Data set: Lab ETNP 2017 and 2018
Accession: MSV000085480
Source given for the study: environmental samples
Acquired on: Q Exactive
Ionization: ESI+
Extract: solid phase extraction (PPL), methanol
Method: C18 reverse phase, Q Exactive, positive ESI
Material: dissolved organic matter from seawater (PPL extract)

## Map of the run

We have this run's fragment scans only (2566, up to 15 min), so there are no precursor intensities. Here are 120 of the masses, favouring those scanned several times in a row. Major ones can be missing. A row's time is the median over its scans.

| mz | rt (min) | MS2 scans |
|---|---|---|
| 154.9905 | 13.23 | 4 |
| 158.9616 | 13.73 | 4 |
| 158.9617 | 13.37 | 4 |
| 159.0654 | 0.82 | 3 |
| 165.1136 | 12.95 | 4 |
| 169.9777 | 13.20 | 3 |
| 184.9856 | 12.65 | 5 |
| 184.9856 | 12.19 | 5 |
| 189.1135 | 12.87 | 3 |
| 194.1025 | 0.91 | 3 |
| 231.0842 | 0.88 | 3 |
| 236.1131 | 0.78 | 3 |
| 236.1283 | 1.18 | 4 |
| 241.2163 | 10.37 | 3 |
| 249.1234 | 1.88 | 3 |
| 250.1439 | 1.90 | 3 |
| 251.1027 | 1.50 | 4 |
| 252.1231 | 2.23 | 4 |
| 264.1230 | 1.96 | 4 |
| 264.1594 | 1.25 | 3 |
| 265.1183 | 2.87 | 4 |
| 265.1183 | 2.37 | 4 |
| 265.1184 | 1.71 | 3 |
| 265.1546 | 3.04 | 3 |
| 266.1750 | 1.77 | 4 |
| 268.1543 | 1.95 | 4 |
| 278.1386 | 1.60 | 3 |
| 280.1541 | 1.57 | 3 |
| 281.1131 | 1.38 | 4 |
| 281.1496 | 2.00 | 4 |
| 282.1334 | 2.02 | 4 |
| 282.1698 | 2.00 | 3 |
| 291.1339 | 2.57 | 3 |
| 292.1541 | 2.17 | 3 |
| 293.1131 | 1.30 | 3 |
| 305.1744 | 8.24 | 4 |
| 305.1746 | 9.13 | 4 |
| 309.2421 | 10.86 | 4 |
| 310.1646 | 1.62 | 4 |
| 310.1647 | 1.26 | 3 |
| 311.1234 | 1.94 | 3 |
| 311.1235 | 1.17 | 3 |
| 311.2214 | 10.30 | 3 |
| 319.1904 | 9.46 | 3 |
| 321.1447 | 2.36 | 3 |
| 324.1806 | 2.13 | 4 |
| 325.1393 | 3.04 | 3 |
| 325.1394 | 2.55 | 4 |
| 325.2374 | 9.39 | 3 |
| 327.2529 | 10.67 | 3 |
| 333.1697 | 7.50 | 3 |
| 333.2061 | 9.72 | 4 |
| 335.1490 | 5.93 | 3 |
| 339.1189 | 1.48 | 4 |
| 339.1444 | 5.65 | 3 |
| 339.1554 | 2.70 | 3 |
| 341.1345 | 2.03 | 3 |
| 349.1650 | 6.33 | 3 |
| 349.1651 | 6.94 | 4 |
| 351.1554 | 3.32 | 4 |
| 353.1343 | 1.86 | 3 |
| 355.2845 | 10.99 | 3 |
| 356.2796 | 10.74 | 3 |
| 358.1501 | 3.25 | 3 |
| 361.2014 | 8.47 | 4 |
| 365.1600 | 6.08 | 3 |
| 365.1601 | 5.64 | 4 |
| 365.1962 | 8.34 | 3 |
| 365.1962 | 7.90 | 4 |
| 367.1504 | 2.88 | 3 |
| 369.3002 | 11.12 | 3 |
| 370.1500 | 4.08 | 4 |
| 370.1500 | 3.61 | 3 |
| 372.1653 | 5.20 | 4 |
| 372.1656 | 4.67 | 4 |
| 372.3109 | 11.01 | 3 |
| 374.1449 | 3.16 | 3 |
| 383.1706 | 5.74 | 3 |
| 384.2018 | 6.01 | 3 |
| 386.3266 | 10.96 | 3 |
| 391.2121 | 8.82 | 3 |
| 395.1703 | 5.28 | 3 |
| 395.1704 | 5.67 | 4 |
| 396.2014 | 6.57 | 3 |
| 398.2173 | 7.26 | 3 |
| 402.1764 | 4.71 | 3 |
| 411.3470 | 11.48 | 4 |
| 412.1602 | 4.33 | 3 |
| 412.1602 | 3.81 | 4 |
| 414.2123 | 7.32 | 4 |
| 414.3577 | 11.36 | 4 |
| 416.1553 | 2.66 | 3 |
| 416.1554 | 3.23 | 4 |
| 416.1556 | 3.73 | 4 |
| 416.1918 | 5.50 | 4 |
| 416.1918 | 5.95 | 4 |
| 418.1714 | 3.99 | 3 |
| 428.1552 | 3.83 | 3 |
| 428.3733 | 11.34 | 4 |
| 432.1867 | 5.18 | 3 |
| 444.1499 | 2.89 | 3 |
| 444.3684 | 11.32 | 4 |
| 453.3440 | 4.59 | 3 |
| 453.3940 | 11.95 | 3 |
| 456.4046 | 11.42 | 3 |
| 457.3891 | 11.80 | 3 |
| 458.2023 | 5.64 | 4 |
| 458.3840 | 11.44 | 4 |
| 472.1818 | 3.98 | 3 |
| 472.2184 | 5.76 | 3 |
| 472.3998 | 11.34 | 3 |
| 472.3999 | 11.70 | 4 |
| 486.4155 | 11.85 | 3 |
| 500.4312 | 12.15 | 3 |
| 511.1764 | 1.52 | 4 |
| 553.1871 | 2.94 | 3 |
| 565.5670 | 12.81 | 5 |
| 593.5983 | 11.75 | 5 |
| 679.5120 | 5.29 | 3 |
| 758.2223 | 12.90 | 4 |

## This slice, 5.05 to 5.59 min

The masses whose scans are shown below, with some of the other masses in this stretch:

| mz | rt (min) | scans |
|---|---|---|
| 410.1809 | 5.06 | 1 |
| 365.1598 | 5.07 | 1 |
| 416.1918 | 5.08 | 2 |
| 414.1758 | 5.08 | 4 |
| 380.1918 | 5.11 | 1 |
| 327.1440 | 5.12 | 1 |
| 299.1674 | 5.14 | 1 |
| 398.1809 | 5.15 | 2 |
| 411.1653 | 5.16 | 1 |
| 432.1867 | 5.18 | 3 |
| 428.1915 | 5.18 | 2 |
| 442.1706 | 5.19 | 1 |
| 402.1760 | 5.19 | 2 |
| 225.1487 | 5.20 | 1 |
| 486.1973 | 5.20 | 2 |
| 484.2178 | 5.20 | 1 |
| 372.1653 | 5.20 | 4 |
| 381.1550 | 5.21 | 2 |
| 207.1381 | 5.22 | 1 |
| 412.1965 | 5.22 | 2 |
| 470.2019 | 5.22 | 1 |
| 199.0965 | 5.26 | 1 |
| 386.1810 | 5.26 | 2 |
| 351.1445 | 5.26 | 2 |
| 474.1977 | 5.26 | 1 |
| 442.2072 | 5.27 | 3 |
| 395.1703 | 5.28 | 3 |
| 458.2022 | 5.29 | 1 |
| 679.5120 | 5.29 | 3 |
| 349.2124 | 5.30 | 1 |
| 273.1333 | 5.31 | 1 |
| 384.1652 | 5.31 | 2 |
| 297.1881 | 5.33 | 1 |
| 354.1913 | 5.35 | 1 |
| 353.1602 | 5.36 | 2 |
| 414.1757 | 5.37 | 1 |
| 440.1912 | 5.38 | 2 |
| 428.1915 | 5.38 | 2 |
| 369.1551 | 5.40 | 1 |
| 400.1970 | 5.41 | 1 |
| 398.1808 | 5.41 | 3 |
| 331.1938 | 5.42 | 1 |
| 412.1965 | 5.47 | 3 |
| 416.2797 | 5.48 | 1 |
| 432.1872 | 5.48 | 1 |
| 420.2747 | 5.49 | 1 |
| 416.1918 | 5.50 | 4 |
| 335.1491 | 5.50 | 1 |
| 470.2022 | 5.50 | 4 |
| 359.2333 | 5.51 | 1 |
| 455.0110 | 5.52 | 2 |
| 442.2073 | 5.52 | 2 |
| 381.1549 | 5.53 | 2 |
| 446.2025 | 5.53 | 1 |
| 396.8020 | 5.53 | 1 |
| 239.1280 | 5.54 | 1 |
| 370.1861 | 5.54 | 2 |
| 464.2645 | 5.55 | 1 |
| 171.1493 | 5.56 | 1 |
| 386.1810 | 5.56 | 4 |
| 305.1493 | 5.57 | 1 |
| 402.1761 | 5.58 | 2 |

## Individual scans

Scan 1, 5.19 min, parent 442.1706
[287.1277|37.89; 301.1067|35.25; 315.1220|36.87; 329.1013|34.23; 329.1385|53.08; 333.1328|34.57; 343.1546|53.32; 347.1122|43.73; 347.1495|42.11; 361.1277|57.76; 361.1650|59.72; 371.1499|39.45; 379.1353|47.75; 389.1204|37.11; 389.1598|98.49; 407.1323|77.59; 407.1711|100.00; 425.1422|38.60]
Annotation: Likely formula C20H24O10 ([M+NH4]+, ion C20H28NO10+). Estimated probability 0.95.
Peak assignments:
407.1323 C20H23O9+ (H2O + NH3 lost)
361.1277 C19H21O7+
347.1495 C19H23O6+ (CH5NO4 lost)
347.1122 C18H19O7+
333.1328 C18H21O6+
329.1385 C19H21O5+
329.1013 C18H17O6+
315.1220 C18H19O5+
301.1067 C17H17O5+
287.1277 C17H19O4+

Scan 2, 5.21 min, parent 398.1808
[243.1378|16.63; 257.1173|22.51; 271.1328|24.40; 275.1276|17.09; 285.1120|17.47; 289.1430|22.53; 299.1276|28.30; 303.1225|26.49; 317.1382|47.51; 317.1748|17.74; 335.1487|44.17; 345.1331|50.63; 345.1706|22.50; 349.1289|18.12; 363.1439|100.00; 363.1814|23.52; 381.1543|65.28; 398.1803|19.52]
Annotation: Likely formula C19H24O8 ([M+NH4]+, ion C19H28NO8+). Estimated probability 0.96.
Peak assignments:
398.1803 C19H28NO8+ (precursor)
381.1543 C19H25O8+ (NH3 lost)
363.1439 C19H23O7+ (H2O + NH3 lost)
349.1289 C18H21O7+
345.1331 C19H21O6+ (2 H2O + NH3 lost)
335.1487 C18H23O6+ (CH5NO2 lost)
317.1382 C18H21O5+
303.1225 C17H19O5+
299.1276 C18H19O4+
289.1430 C17H21O4+
285.1120 C17H17O4+
275.1276 C16H19O4+
271.1328 C17H19O3+
257.1173 C16H17O3+
243.1378 C16H19O2+

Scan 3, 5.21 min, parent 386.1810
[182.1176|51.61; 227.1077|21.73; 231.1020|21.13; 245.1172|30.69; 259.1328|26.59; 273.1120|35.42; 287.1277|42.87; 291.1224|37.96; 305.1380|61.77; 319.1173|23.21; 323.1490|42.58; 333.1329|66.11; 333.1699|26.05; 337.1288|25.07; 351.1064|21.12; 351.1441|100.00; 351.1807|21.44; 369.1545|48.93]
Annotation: Ion formula C18H28NO8+; adduct and structure open. Estimated probability 1.00.
Peak assignments:
369.1545 C18H25O8+ (NH3 lost)
351.1441 C18H23O7+ (H2O + NH3 lost)
337.1288 C17H21O7+
333.1329 C18H21O6+ (2 H2O + NH3 lost)
323.1490 C17H23O6+ (CH5NO2 lost)
319.1173 C17H19O6+
305.1380 C17H21O5+
291.1224 C16H19O5+
287.1277 C17H19O4+
273.1120 C16H17O4+
259.1328 C16H19O3+
245.1172 C15H17O3+
227.1077 C15H15O2+
182.1176 C10H16NO2+

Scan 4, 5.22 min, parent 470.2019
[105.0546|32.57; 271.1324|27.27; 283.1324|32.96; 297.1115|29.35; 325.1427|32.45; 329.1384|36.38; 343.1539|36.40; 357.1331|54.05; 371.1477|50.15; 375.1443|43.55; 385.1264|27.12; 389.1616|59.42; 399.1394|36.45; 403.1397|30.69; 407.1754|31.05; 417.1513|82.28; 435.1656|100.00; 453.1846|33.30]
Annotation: Ion formula C22H32NO10+; adduct and structure open. Estimated probability 1.00.
Peak assignments:
435.1656 C22H27O9+ (H2O + NH3 lost)
403.1397 C21H23O8+
375.1443 C20H23O7+
371.1477 C21H23O6+
357.1331 C20H21O6+
343.1539 C20H23O5+
329.1384 C19H21O5+
325.1427 C20H21O4+
271.1324 C17H19O3+
105.0546 C4H9O3+

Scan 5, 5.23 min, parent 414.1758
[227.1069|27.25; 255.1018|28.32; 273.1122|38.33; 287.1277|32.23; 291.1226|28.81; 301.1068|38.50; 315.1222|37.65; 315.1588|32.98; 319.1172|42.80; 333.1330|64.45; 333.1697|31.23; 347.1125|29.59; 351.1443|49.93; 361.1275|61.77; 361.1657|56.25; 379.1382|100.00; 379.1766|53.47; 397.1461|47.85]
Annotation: Likely formula C19H24O9 ([M+NH4]+, ion C19H28NO9+). Estimated probability 0.98.
Peak assignments:
379.1382 C19H23O8+ (H2O + NH3 lost)
361.1275 C19H21O7+ (2 H2O + NH3 lost)
351.1443 C18H23O7+ (CH5NO2 lost)
347.1125 C18H19O7+
333.1330 C18H21O6+
319.1172 C17H19O6+
315.1222 C18H19O5+
301.1068 C17H17O5+
291.1226 C16H19O5+
287.1277 C17H19O4+
273.1122 C16H17O4+
255.1018 C16H15O3+
227.1069 C15H15O2+

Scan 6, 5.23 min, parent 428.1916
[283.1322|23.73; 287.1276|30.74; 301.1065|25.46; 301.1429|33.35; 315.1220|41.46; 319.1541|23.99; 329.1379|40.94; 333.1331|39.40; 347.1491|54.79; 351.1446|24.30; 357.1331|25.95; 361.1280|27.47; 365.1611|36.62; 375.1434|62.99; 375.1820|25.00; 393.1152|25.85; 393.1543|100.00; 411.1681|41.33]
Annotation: Likely formula C20H26O9 ([M+NH4]+, ion C20H30NO9+). Estimated probability 0.96.
Peak assignments:
393.1543 C20H25O8+ (H2O + NH3 lost)
375.1434 C20H23O7+ (2 H2O + NH3 lost)
365.1611 C19H25O7+ (CH5NO2 lost)
361.1280 C19H21O7+
357.1331 C20H21O6+
351.1446 C18H23O7+ (C2H7NO2 lost)
347.1491 C19H23O6+
333.1331 C18H21O6+
329.1379 C19H21O5+
319.1541 C18H23O5+
315.1220 C18H19O5+
301.1429 C18H21O4+
301.1065 C17H17O5+
287.1276 C17H19O4+
283.1322 C18H19O3+

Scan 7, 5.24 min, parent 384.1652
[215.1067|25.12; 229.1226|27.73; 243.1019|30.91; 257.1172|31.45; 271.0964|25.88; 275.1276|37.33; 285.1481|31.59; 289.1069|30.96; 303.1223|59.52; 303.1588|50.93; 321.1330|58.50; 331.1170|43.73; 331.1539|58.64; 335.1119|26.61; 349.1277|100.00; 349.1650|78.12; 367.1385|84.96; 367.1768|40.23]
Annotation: Likely formula C18H22O8 ([M+NH4]+, ion C18H26NO8+). Estimated probability 0.98.
Peak assignments:
367.1385 C18H23O8+ (NH3 lost)
349.1277 C18H21O7+ (H2O + NH3 lost)
335.1119 C17H19O7+
331.1170 C18H19O6+ (2 H2O + NH3 lost)
321.1330 C17H21O6+ (CH5NO2 lost)
303.1223 C17H19O5+
289.1069 C16H17O5+
275.1276 C16H19O4+
271.0964 C16H15O4+
257.1172 C16H17O3+
243.1019 C15H15O3+
229.1226 C15H17O2+
215.1067 C14H15O2+

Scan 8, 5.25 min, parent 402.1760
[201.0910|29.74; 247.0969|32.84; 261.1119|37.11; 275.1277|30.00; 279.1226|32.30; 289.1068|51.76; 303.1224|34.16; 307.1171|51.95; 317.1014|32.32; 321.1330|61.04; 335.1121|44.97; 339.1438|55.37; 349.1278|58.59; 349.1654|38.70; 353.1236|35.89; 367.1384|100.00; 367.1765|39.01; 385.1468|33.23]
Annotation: Likely formula C18H24O9 ([M+NH4]+, ion C18H28NO9+). Estimated probability 0.98.
Peak assignments:
367.1384 C18H23O8+ (H2O + NH3 lost)
353.1236 C17H21O8+
349.1278 C18H21O7+ (2 H2O + NH3 lost)
339.1438 C17H23O7+ (CH5NO2 lost)
335.1121 C17H19O7+
321.1330 C17H21O6+
317.1014 C17H17O6+
307.1171 C16H19O6+
303.1224 C17H19O5+
289.1068 C16H17O5+
279.1226 C15H19O5+
275.1277 C16H19O4+
261.1119 C15H17O4+
201.0910 C13H13O2+

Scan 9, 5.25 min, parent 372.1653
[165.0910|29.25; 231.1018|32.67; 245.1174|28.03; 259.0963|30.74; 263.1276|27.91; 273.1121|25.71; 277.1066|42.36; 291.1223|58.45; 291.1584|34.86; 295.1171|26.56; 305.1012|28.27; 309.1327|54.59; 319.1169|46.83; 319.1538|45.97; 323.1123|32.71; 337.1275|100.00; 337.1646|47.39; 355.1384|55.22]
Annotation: Likely formula C17H22O8 ([M+NH4]+, ion C17H26NO8+). Estimated probability 0.94.
Peak assignments:
355.1384 C17H23O8+ (NH3 lost)
337.1275 C17H21O7+ (H2O + NH3 lost)
323.1123 C16H19O7+
319.1169 C17H19O6+ (2 H2O + NH3 lost)
309.1327 C16H21O6+ (CH5NO2 lost)
305.1012 C16H17O6+
295.1171 C15H19O6+ (C2H7NO2 lost)
291.1223 C16H19O5+
277.1066 C15H17O5+
273.1121 C16H17O4+
263.1276 C15H19O4+
259.0963 C15H15O4+
245.1174 C15H17O3+
231.1018 C14H15O3+
165.0910 C10H13O2+

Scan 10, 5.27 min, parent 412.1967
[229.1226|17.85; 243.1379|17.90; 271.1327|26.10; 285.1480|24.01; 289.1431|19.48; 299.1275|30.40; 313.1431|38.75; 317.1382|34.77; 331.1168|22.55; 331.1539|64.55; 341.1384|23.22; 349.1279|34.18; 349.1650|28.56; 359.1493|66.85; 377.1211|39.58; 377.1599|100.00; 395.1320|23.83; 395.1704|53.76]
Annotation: Likely formula C20H26O8 ([M+NH4]+, ion C20H30NO8+). Estimated probability 0.98.
Peak assignments:
395.1704 C20H27O8+ (NH3 lost)
377.1599 C20H25O7+ (H2O + NH3 lost)
359.1493 C20H23O6+ (2 H2O + NH3 lost)
349.1650 C19H25O6+ (CH5NO2 lost)
349.1279 C18H21O7+
341.1384 C20H21O5+
331.1539 C19H23O5+
331.1168 C18H19O6+
317.1382 C18H21O5+
313.1431 C19H21O4+
299.1275 C18H19O4+
289.1431 C17H21O4+
285.1480 C18H21O3+
271.1327 C17H19O3+
243.1379 C16H19O2+
229.1226 C15H17O2+

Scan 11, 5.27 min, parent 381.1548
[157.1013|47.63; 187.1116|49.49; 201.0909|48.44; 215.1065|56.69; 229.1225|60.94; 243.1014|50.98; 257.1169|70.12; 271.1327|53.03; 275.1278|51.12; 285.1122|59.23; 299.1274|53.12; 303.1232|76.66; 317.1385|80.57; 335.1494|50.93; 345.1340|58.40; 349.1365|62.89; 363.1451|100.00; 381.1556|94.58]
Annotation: Ion formula C19H25O8+; adduct and structure open. Estimated probability 1.00.
Peak assignments:
381.1556 C19H25O8+ (precursor)
363.1451 C19H23O7+ (H2O lost)
345.1340 C19H21O6+ (2 H2O lost)
335.1494 C18H23O6+ (CH2O2 lost)
317.1385 C18H21O5+ (CH2O2 + H2O lost)
303.1232 C17H19O5+ (C2H6O3 lost)
299.1274 C18H19O4+
285.1122 C17H17O4+
275.1278 C16H19O4+
271.1327 C17H19O3+
257.1169 C16H17O3+
243.1014 C15H15O3+
229.1225 C15H17O2+
215.1065 C14H15O2+
201.0909 C13H13O2+
187.1116 C13H15O+
157.1013 C12H13+

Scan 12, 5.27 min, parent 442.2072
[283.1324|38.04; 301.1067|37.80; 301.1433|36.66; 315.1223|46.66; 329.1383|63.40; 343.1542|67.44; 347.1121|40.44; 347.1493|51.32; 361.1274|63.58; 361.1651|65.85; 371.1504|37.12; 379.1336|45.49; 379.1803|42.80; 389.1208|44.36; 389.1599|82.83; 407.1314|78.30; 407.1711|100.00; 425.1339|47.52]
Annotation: Likely formula C21H28O9 ([M+NH4]+, ion C21H32NO9+). Estimated probability 0.91.
Peak assignments:
407.1711 C21H27O8+ (H2O + NH3 lost)
389.1599 C21H25O7+ (2 H2O + NH3 lost)
371.1504 C21H23O6+
361.1651 C20H25O6+
361.1274 C19H21O7+
347.1493 C19H23O6+
347.1121 C18H19O7+
343.1542 C20H23O5+
329.1383 C19H21O5+
315.1223 C18H19O5+
301.1433 C18H21O4+
283.1324 C18H19O3+

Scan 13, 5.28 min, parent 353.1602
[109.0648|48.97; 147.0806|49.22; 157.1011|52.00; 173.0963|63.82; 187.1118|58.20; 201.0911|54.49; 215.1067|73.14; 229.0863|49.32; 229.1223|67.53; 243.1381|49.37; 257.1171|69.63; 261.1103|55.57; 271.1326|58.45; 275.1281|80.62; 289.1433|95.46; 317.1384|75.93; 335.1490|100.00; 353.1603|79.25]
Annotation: Likely formula C18H24O7 ([M+H]+, ion C18H25O7+). Estimated probability 0.92.
Peak assignments:
353.1603 C18H25O7+ (precursor)
335.1490 C18H23O6+ (H2O lost)
317.1384 C18H21O5+ (2 H2O lost)
289.1433 C17H21O4+ (CH2O2 + H2O lost)
275.1281 C16H19O4+ (C2H6O3 lost)
271.1326 C17H19O3+
257.1171 C16H17O3+
243.1381 C16H19O2+
229.1223 C15H17O2+
215.1067 C14H15O2+
201.0911 C13H13O2+
187.1118 C13H15O+
173.0963 C12H13O+
157.1011 C12H13+
147.0806 C10H11O+
109.0648 C7H9O+
Chance of each structure for C18H24O7 [M+H]+:
C=C(C)C1C2OC(=O)C1C1(O)C3OC3C3(CCC(C)(O)O3)C1(C)C2O: 0.06
COC1C2OC(=O)C(C2C(C)C)C2(O)C3OC3C3(CCC(=O)O3)C12C (in silico): 0.05
not listed: 0.89

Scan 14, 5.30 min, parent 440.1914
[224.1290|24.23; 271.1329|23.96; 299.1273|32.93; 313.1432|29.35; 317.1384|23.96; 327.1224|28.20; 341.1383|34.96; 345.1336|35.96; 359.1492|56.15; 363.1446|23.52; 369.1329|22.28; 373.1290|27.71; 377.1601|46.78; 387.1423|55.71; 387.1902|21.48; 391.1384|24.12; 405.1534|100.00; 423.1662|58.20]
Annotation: Ion formula C21H30NO9+; adduct and structure open. Estimated probability 1.00.
Peak assignments:
423.1662 C21H27O9+ (NH3 lost)
405.1534 C21H25O8+ (H2O + NH3 lost)
391.1384 C20H23O8+
387.1902 C18H29NO8+•
387.1423 C21H23O7+ (2 H2O + NH3 lost)
377.1601 C20H25O7+ (CH5NO2 lost)
373.1290 C20H21O7+
369.1329 C21H21O6+
363.1446 C19H23O7+ (C2H7NO2 lost)
359.1492 C20H23O6+
345.1336 C19H21O6+
341.1383 C20H21O5+
327.1224 C19H19O5+
317.1384 C18H21O5+
313.1432 C19H21O4+
299.1273 C18H19O4+
271.1329 C17H19O3+
224.1290 C12H18NO3+

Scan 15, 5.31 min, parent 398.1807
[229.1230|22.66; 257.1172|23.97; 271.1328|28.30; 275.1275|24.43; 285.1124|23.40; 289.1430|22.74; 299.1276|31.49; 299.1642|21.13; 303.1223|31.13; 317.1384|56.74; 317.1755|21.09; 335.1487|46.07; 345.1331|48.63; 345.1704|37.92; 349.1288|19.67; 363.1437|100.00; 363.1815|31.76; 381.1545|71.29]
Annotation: Likely formula C19H24O8 ([M+NH4]+, ion C19H28NO8+). Estimated probability 0.97.
Peak assignments:
381.1545 C19H25O8+ (NH3 lost)
363.1437 C19H23O7+ (H2O + NH3 lost)
349.1288 C18H21O7+
345.1331 C19H21O6+ (2 H2O + NH3 lost)
335.1487 C18H23O6+ (CH5NO2 lost)
317.1384 C18H21O5+
303.1223 C17H19O5+
299.1276 C18H19O4+
289.1430 C17H21O4+
285.1124 C17H17O4+
275.1275 C16H19O4+
271.1328 C17H19O3+
257.1172 C16H17O3+
229.1230 C15H17O2+

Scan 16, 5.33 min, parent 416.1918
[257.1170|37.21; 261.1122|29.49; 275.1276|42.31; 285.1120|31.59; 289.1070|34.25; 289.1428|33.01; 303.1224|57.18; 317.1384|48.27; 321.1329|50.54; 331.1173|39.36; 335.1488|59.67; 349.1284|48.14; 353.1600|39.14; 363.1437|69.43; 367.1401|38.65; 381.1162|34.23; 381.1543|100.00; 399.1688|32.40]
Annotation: Likely formula C19H26O9 ([M+NH4]+, ion C19H30NO9+). Estimated probability 0.96.
Peak assignments:
381.1543 C19H25O8+ (H2O + NH3 lost)
367.1401 C18H23O8+
363.1437 C19H23O7+ (2 H2O + NH3 lost)
353.1600 C18H25O7+ (CH5NO2 lost)
349.1284 C18H21O7+
335.1488 C18H23O6+
331.1173 C18H19O6+
321.1329 C17H21O6+
317.1384 C18H21O5+
303.1224 C17H19O5+
289.1428 C17H21O4+
289.1070 C16H17O5+
285.1120 C17H17O4+
275.1276 C16H19O4+
257.1170 C16H17O3+

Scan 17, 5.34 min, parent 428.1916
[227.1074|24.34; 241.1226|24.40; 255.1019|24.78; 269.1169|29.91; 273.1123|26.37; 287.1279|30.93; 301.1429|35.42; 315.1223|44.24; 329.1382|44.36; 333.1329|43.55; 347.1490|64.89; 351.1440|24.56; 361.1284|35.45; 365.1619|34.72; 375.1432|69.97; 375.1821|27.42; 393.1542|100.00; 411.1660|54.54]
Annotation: Likely formula C20H26O9 ([M+NH4]+, ion C20H30NO9+). Estimated probability 0.99.
Peak assignments:
411.1660 C20H27O9+ (NH3 lost)
393.1542 C20H25O8+ (H2O + NH3 lost)
375.1432 C20H23O7+ (2 H2O + NH3 lost)
361.1284 C19H21O7+
351.1440 C18H23O7+ (C2H7NO2 lost)
347.1490 C19H23O6+
333.1329 C18H21O6+
329.1382 C19H21O5+
315.1223 C18H19O5+
301.1429 C18H21O4+
287.1279 C17H19O4+
269.1169 C17H17O3+
227.1074 C15H15O2+

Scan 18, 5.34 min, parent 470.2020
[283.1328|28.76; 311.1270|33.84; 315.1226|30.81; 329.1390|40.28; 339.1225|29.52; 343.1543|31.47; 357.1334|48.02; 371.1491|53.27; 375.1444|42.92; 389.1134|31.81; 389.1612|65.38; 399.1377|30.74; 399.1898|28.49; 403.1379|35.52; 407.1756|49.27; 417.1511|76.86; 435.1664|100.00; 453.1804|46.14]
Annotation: Ion formula C22H32NO10+; adduct and structure open. Estimated probability 0.99.
Peak assignments:
435.1664 C22H27O9+ (H2O + NH3 lost)
403.1379 C21H23O8+
399.1898 C19H29NO8+•
389.1612 C21H25O7+
375.1444 C20H23O7+
371.1491 C21H23O6+
357.1334 C20H21O6+
343.1543 C20H23O5+
339.1225 C20H19O5+
329.1390 C19H21O5+
311.1270 C19H19O4+

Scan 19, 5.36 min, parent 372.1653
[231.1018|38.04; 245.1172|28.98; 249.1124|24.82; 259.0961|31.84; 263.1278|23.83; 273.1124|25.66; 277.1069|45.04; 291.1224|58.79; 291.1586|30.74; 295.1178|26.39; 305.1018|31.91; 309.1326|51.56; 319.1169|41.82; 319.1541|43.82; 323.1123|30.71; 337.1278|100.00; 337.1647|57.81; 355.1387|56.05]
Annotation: Likely formula C17H22O8 ([M+NH4]+, ion C17H26NO8+). Estimated probability 0.99.
Peak assignments:
355.1387 C17H23O8+ (NH3 lost)
337.1278 C17H21O7+ (H2O + NH3 lost)
323.1123 C16H19O7+
319.1169 C17H19O6+ (2 H2O + NH3 lost)
309.1326 C16H21O6+ (CH5NO2 lost)
305.1018 C16H17O6+
295.1178 C15H19O6+ (C2H7NO2 lost)
291.1224 C16H19O5+
277.1069 C15H17O5+
273.1124 C16H17O4+
263.1278 C15H19O4+
259.0961 C15H15O4+
249.1124 C14H17O4+
245.1172 C15H17O3+
231.1018 C14H15O3+

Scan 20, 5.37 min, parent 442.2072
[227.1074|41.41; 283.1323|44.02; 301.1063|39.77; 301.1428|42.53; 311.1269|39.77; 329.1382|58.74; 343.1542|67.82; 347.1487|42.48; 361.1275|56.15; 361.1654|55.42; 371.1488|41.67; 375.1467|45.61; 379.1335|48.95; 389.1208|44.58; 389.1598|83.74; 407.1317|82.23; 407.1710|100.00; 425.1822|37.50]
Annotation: Ion formula C21H32NO9+; adduct and structure open. Estimated probability 0.99.
Peak assignments:
425.1822 C21H29O9+ (NH3 lost)
407.1710 C21H27O8+ (H2O + NH3 lost)
389.1598 C21H25O7+ (2 H2O + NH3 lost)
371.1488 C21H23O6+
361.1654 C20H25O6+
361.1275 C19H21O7+
347.1487 C19H23O6+
343.1542 C20H23O5+
329.1382 C19H21O5+
311.1269 C19H19O4+
301.1428 C18H21O4+
283.1323 C18H19O3+
227.1074 C15H15O2+

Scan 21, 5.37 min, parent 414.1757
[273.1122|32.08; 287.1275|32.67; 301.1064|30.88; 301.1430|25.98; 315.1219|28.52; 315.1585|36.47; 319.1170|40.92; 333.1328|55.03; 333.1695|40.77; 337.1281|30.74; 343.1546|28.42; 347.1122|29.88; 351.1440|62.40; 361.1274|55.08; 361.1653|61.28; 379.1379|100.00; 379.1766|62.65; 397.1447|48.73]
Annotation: Likely formula C19H24O9 ([M+NH4]+, ion C19H28NO9+). Estimated probability 0.98.
Peak assignments:
379.1379 C19H23O8+ (H2O + NH3 lost)
361.1274 C19H21O7+ (2 H2O + NH3 lost)
351.1440 C18H23O7+ (CH5NO2 lost)
347.1122 C18H19O7+
337.1281 C17H21O7+ (C2H7NO2 lost)
333.1328 C18H21O6+
319.1170 C17H19O6+
315.1219 C18H19O5+
301.1430 C18H21O4+
301.1064 C17H17O5+
287.1275 C17H19O4+
273.1122 C16H17O4+

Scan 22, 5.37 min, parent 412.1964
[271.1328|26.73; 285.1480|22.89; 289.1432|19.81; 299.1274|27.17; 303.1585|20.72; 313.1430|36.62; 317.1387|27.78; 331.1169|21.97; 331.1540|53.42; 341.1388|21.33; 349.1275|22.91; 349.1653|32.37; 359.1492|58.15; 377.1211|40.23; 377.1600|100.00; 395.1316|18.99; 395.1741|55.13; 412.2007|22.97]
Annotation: Likely formula C20H26O8 ([M+NH4]+, ion C20H30NO8+). Estimated probability 0.97.
Peak assignments:
412.2007 C20H30NO8+ (precursor)
377.1600 C20H25O7+ (H2O + NH3 lost)
359.1492 C20H23O6+ (2 H2O + NH3 lost)
349.1653 C19H25O6+ (CH5NO2 lost)
349.1275 C18H21O7+
341.1388 C20H21O5+
331.1540 C19H23O5+
331.1169 C18H19O6+
317.1387 C18H21O5+
313.1430 C19H21O4+
303.1585 C18H23O4+
299.1274 C18H19O4+
289.1432 C17H21O4+
285.1480 C18H21O3+
271.1328 C17H19O3+

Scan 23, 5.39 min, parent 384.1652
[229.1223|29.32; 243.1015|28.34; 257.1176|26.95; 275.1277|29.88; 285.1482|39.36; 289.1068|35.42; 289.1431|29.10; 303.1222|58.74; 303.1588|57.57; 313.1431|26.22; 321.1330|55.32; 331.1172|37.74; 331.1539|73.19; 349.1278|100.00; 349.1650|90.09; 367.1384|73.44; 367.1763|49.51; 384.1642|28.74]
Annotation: Likely formula C18H22O8 ([M+NH4]+, ion C18H26NO8+). Estimated probability 0.97.
Peak assignments:
384.1642 C18H26NO8+ (precursor)
367.1384 C18H23O8+ (NH3 lost)
349.1278 C18H21O7+ (H2O + NH3 lost)
331.1172 C18H19O6+ (2 H2O + NH3 lost)
321.1330 C17H21O6+ (CH5NO2 lost)
303.1222 C17H19O5+
289.1431 C17H21O4+ (CH5NO4 lost)
289.1068 C16H17O5+
275.1277 C16H19O4+
257.1176 C16H17O3+
243.1015 C15H15O3+
229.1223 C15H17O2+

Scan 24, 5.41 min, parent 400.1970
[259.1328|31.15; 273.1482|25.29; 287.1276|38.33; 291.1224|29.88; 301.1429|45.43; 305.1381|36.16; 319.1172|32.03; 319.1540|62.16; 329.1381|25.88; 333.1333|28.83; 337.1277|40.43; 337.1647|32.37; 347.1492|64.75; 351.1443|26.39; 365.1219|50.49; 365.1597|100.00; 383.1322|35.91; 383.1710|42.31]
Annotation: Likely formula C19H26O8 ([M+NH4]+, ion C19H30NO8+). Estimated probability 0.91.
Peak assignments:
383.1710 C19H27O8+ (NH3 lost)
365.1597 C19H25O7+ (H2O + NH3 lost)
351.1443 C18H23O7+
347.1492 C19H23O6+ (2 H2O + NH3 lost)
337.1647 C18H25O6+ (CH5NO2 lost)
337.1277 C17H21O7+
333.1333 C18H21O6+
329.1381 C19H21O5+
319.1540 C18H23O5+
319.1172 C17H19O6+
305.1381 C17H21O5+
301.1429 C18H21O4+
291.1224 C16H19O5+
287.1276 C17H19O4+
273.1482 C17H21O3+
259.1328 C16H19O3+

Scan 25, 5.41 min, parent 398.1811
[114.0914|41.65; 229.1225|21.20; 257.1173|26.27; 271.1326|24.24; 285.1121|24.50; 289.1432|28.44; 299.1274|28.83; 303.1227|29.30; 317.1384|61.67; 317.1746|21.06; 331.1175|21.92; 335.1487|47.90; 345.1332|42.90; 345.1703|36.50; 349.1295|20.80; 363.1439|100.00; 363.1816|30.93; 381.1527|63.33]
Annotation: Ion formula C19H28NO8+; adduct and structure open. Estimated probability 1.00.
Peak assignments:
363.1439 C19H23O7+ (H2O + NH3 lost)
349.1295 C18H21O7+
345.1332 C19H21O6+ (2 H2O + NH3 lost)
335.1487 C18H23O6+ (CH5NO2 lost)
331.1175 C18H19O6+
317.1384 C18H21O5+
303.1227 C17H19O5+
299.1274 C18H19O4+
289.1432 C17H21O4+
285.1121 C17H17O4+
271.1326 C17H19O3+
257.1173 C16H17O3+
229.1225 C15H17O2+

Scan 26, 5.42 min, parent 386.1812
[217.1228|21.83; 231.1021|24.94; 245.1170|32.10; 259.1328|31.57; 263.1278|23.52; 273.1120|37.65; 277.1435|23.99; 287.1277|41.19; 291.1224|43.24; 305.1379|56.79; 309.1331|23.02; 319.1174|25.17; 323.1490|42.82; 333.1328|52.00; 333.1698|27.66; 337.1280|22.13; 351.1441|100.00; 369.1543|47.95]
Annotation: Likely formula C18H24O8 ([M+NH4]+, ion C18H28NO8+). Estimated probability 0.97.
Peak assignments:
369.1543 C18H25O8+ (NH3 lost)
351.1441 C18H23O7+ (H2O + NH3 lost)
337.1280 C17H21O7+
333.1328 C18H21O6+ (2 H2O + NH3 lost)
323.1490 C17H23O6+ (CH5NO2 lost)
319.1174 C17H19O6+
309.1331 C16H21O6+ (C2H7NO2 lost)
305.1379 C17H21O5+
291.1224 C16H19O5+
287.1277 C17H19O4+
277.1435 C16H21O4+
273.1120 C16H17O4+
263.1278 C15H19O4+
259.1328 C16H19O3+
245.1170 C15H17O3+
217.1228 C14H17O2+

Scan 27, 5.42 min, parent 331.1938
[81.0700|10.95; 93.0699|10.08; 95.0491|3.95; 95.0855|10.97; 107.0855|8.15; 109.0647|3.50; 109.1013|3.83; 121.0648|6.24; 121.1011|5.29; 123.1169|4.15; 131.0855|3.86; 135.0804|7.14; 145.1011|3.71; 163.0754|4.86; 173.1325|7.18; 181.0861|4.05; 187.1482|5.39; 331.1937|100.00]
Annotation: Small ions: 173.1325 C13H17+, 131.0855 C10H11+, 123.1169 C9H15+, 121.1011 C9H13+, 121.0648 C8H9O+, 109.1013 C8H13+, 109.0647 C7H9O+, 107.0855 C8H11+, 95.0855 C7H11+, 95.0491 C6H7O+, 93.0699 C7H9+, 81.0700 C6H9+. Formula candidates: C17H31O4S+, score 0.45.

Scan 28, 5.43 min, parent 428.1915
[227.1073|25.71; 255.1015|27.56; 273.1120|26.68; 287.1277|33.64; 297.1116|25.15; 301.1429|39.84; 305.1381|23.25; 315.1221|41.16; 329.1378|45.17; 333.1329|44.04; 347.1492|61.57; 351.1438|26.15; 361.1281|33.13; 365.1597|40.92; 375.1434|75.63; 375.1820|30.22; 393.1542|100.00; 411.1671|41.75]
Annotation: Likely formula C20H26O9 ([M+NH4]+, ion C20H30NO9+). Estimated probability 0.99.
Peak assignments:
393.1542 C20H25O8+ (H2O + NH3 lost)
375.1434 C20H23O7+ (2 H2O + NH3 lost)
365.1597 C19H25O7+ (CH5NO2 lost)
361.1281 C19H21O7+
351.1438 C18H23O7+ (C2H7NO2 lost)
347.1492 C19H23O6+
333.1329 C18H21O6+
329.1378 C19H21O5+
315.1221 C18H19O5+
305.1381 C17H21O5+
301.1429 C18H21O4+
297.1116 C18H17O4+
287.1277 C17H19O4+
227.1073 C15H15O2+

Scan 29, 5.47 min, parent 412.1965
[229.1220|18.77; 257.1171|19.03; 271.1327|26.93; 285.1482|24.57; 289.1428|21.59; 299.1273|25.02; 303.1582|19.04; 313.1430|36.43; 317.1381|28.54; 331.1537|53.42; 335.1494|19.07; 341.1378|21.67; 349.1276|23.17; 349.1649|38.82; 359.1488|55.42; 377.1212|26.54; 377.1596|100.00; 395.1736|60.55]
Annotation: Likely formula C20H26O8 ([M+NH4]+, ion C20H30NO8+). Estimated probability 0.97.
Peak assignments:
377.1596 C20H25O7+ (H2O + NH3 lost)
359.1488 C20H23O6+ (2 H2O + NH3 lost)
349.1649 C19H25O6+ (CH5NO2 lost)
349.1276 C18H21O7+
341.1378 C20H21O5+
335.1494 C18H23O6+ (C2H7NO2 lost)
331.1537 C19H23O5+
317.1381 C18H21O5+
313.1430 C19H21O4+
303.1582 C18H23O4+
299.1273 C18H19O4+
289.1428 C17H21O4+
285.1482 C18H21O3+
271.1327 C17H19O3+
229.1220 C15H17O2+

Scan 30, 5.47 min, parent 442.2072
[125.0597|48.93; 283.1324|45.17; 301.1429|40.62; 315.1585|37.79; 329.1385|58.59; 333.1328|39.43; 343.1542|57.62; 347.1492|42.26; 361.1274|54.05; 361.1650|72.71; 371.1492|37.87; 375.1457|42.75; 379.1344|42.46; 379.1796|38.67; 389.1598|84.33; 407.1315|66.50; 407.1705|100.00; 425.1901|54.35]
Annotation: Likely formula C21H28O9 ([M+NH4]+, ion C21H32NO9+). Estimated probability 0.96.
Peak assignments:
407.1705 C21H27O8+ (H2O + NH3 lost)
389.1598 C21H25O7+ (2 H2O + NH3 lost)
371.1492 C21H23O6+
361.1650 C20H25O6+
361.1274 C19H21O7+
347.1492 C19H23O6+
343.1542 C20H23O5+
333.1328 C18H21O6+
329.1385 C19H21O5+
315.1585 C19H23O4+
301.1429 C18H21O4+
283.1324 C18H19O3+
125.0597 C7H9O2+

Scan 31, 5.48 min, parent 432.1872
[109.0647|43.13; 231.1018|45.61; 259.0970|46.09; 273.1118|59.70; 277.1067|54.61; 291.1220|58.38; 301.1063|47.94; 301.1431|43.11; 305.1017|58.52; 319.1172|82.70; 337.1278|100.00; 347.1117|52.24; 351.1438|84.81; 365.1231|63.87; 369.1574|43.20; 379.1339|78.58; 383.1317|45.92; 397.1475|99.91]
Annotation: Ion formula C19H30NO10+; adduct and structure open. Estimated probability 0.95.
Peak assignments:
365.1231 C18H21O8+
351.1438 C18H23O7+
347.1117 C18H19O7+
337.1278 C17H21O7+
319.1172 C17H19O6+
305.1017 C16H17O6+
301.1431 C18H21O4+
301.1063 C17H17O5+
291.1220 C16H19O5+
273.1118 C16H17O4+
231.1018 C14H15O3+
109.0647 C7H9O+

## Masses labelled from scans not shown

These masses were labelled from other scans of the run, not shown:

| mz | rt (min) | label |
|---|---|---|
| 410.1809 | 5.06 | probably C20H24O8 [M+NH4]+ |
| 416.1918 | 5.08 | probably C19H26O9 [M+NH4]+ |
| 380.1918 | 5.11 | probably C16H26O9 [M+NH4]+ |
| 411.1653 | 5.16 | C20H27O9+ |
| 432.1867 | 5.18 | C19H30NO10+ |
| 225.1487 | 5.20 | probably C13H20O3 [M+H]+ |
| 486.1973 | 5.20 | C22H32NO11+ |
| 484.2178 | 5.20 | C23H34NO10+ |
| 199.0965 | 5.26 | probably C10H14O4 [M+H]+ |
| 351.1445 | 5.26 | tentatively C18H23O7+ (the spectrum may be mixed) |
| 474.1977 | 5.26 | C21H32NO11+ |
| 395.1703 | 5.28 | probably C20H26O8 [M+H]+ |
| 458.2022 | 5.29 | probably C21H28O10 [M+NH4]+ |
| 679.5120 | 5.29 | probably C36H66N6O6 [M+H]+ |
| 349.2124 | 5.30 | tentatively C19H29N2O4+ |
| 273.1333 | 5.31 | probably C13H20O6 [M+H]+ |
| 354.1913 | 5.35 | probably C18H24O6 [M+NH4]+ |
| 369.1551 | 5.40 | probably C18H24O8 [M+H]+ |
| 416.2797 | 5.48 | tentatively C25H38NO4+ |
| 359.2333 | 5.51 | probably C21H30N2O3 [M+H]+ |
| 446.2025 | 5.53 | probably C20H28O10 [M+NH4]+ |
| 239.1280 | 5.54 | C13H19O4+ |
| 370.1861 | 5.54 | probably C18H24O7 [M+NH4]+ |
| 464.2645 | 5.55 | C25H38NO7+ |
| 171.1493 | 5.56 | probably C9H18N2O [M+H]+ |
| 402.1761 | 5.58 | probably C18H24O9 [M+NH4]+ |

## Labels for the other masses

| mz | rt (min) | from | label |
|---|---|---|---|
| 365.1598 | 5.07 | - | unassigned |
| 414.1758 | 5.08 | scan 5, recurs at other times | probably C19H24O9 [M+NH4]+ (perhaps background, or a peak's tail) |
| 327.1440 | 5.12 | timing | probably [M+H-2H2O]+ of the molecule that gives 380.1918 (C16H26O9) |
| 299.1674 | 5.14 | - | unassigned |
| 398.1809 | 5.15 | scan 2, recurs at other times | probably C19H24O8 [M+NH4]+ (perhaps background, or a peak's tail) |
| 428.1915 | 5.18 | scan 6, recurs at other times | probably C20H26O9 [M+NH4]+ (perhaps background, or a peak's tail) |
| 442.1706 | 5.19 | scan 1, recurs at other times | probably C20H24O10 [M+NH4]+ (perhaps background, or a peak's tail) |
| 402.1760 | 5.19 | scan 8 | probably C18H24O9 [M+NH4]+ |
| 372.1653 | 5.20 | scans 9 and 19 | probably C17H22O8 [M+NH4]+ |
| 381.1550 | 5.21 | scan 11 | C19H25O8+ |
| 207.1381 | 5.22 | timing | probably [M+H-H2O]+ of the molecule that gives 225.1487 (C13H20O3) |
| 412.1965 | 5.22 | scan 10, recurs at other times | probably C20H26O8 [M+NH4]+ (perhaps background, or a peak's tail) |
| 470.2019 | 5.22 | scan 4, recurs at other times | C22H32NO10+ (perhaps background, or a peak's tail) |
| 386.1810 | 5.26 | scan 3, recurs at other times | C18H28NO8+ (perhaps background, or a peak's tail) |
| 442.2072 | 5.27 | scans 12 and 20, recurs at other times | probably C21H28O9 [M+NH4]+ (perhaps background, or a peak's tail) |
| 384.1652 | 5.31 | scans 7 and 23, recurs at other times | probably C18H22O8 [M+NH4]+ (perhaps background, or a peak's tail) |
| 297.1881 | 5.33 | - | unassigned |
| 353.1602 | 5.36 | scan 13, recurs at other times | probably C18H24O7 [M+H]+ (perhaps background, or a peak's tail) |
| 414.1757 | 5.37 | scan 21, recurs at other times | probably C19H24O9 [M+NH4]+ (perhaps background, or a peak's tail) |
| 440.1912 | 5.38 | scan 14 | C21H30NO9+ |
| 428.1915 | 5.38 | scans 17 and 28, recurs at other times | probably C20H26O9 [M+NH4]+ (perhaps background, or a peak's tail) |
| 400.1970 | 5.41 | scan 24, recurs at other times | probably C19H26O8 [M+NH4]+ (perhaps background, or a peak's tail) |
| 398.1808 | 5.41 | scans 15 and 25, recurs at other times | probably C19H24O8 [M+NH4]+ (perhaps background, or a peak's tail) |
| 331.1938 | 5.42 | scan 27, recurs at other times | unassigned (perhaps background, or a peak's tail) |
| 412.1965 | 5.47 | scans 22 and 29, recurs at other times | probably C20H26O8 [M+NH4]+ (perhaps background, or a peak's tail) |
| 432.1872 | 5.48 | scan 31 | C19H30NO10+ |
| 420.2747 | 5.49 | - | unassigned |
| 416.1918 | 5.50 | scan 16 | probably C19H26O9 [M+NH4]+ |
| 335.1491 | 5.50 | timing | probably [M+H-H2O]+ of the molecule that gives 370.1861 (C18H24O7) |
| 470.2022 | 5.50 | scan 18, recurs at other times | C22H32NO10+ (perhaps background, or a peak's tail) |
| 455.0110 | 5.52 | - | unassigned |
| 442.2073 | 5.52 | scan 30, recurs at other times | probably C21H28O9 [M+NH4]+ (perhaps background, or a peak's tail) |
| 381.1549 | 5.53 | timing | probably [M+H-H2O]+ of the molecule that gives 416.1918 (C19H26O9) |
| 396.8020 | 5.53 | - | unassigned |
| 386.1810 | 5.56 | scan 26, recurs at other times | probably C18H24O8 [M+NH4]+ (perhaps background, or a peak's tail) |
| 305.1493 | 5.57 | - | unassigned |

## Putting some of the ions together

- At 5.11 min, 2 masses probably come from one molecule, C16H26O9: 380.1918 [M+NH4]+ and 327.1440 [M+H-2H2O]+.
- At 5.20 min, 2 masses probably come from one molecule, C13H20O3: 225.1487 [M+H]+ and 207.1381 [M+H-H2O]+.
- At 5.50 min, 2 masses probably come from one molecule, C19H26O9: 416.1918 [M+NH4]+ and 381.1549 [M+H-H2O]+.
- At 5.54 min, 2 masses probably come from one molecule, C18H24O7: 370.1861 [M+NH4]+ and 335.1491 [M+H-H2O]+.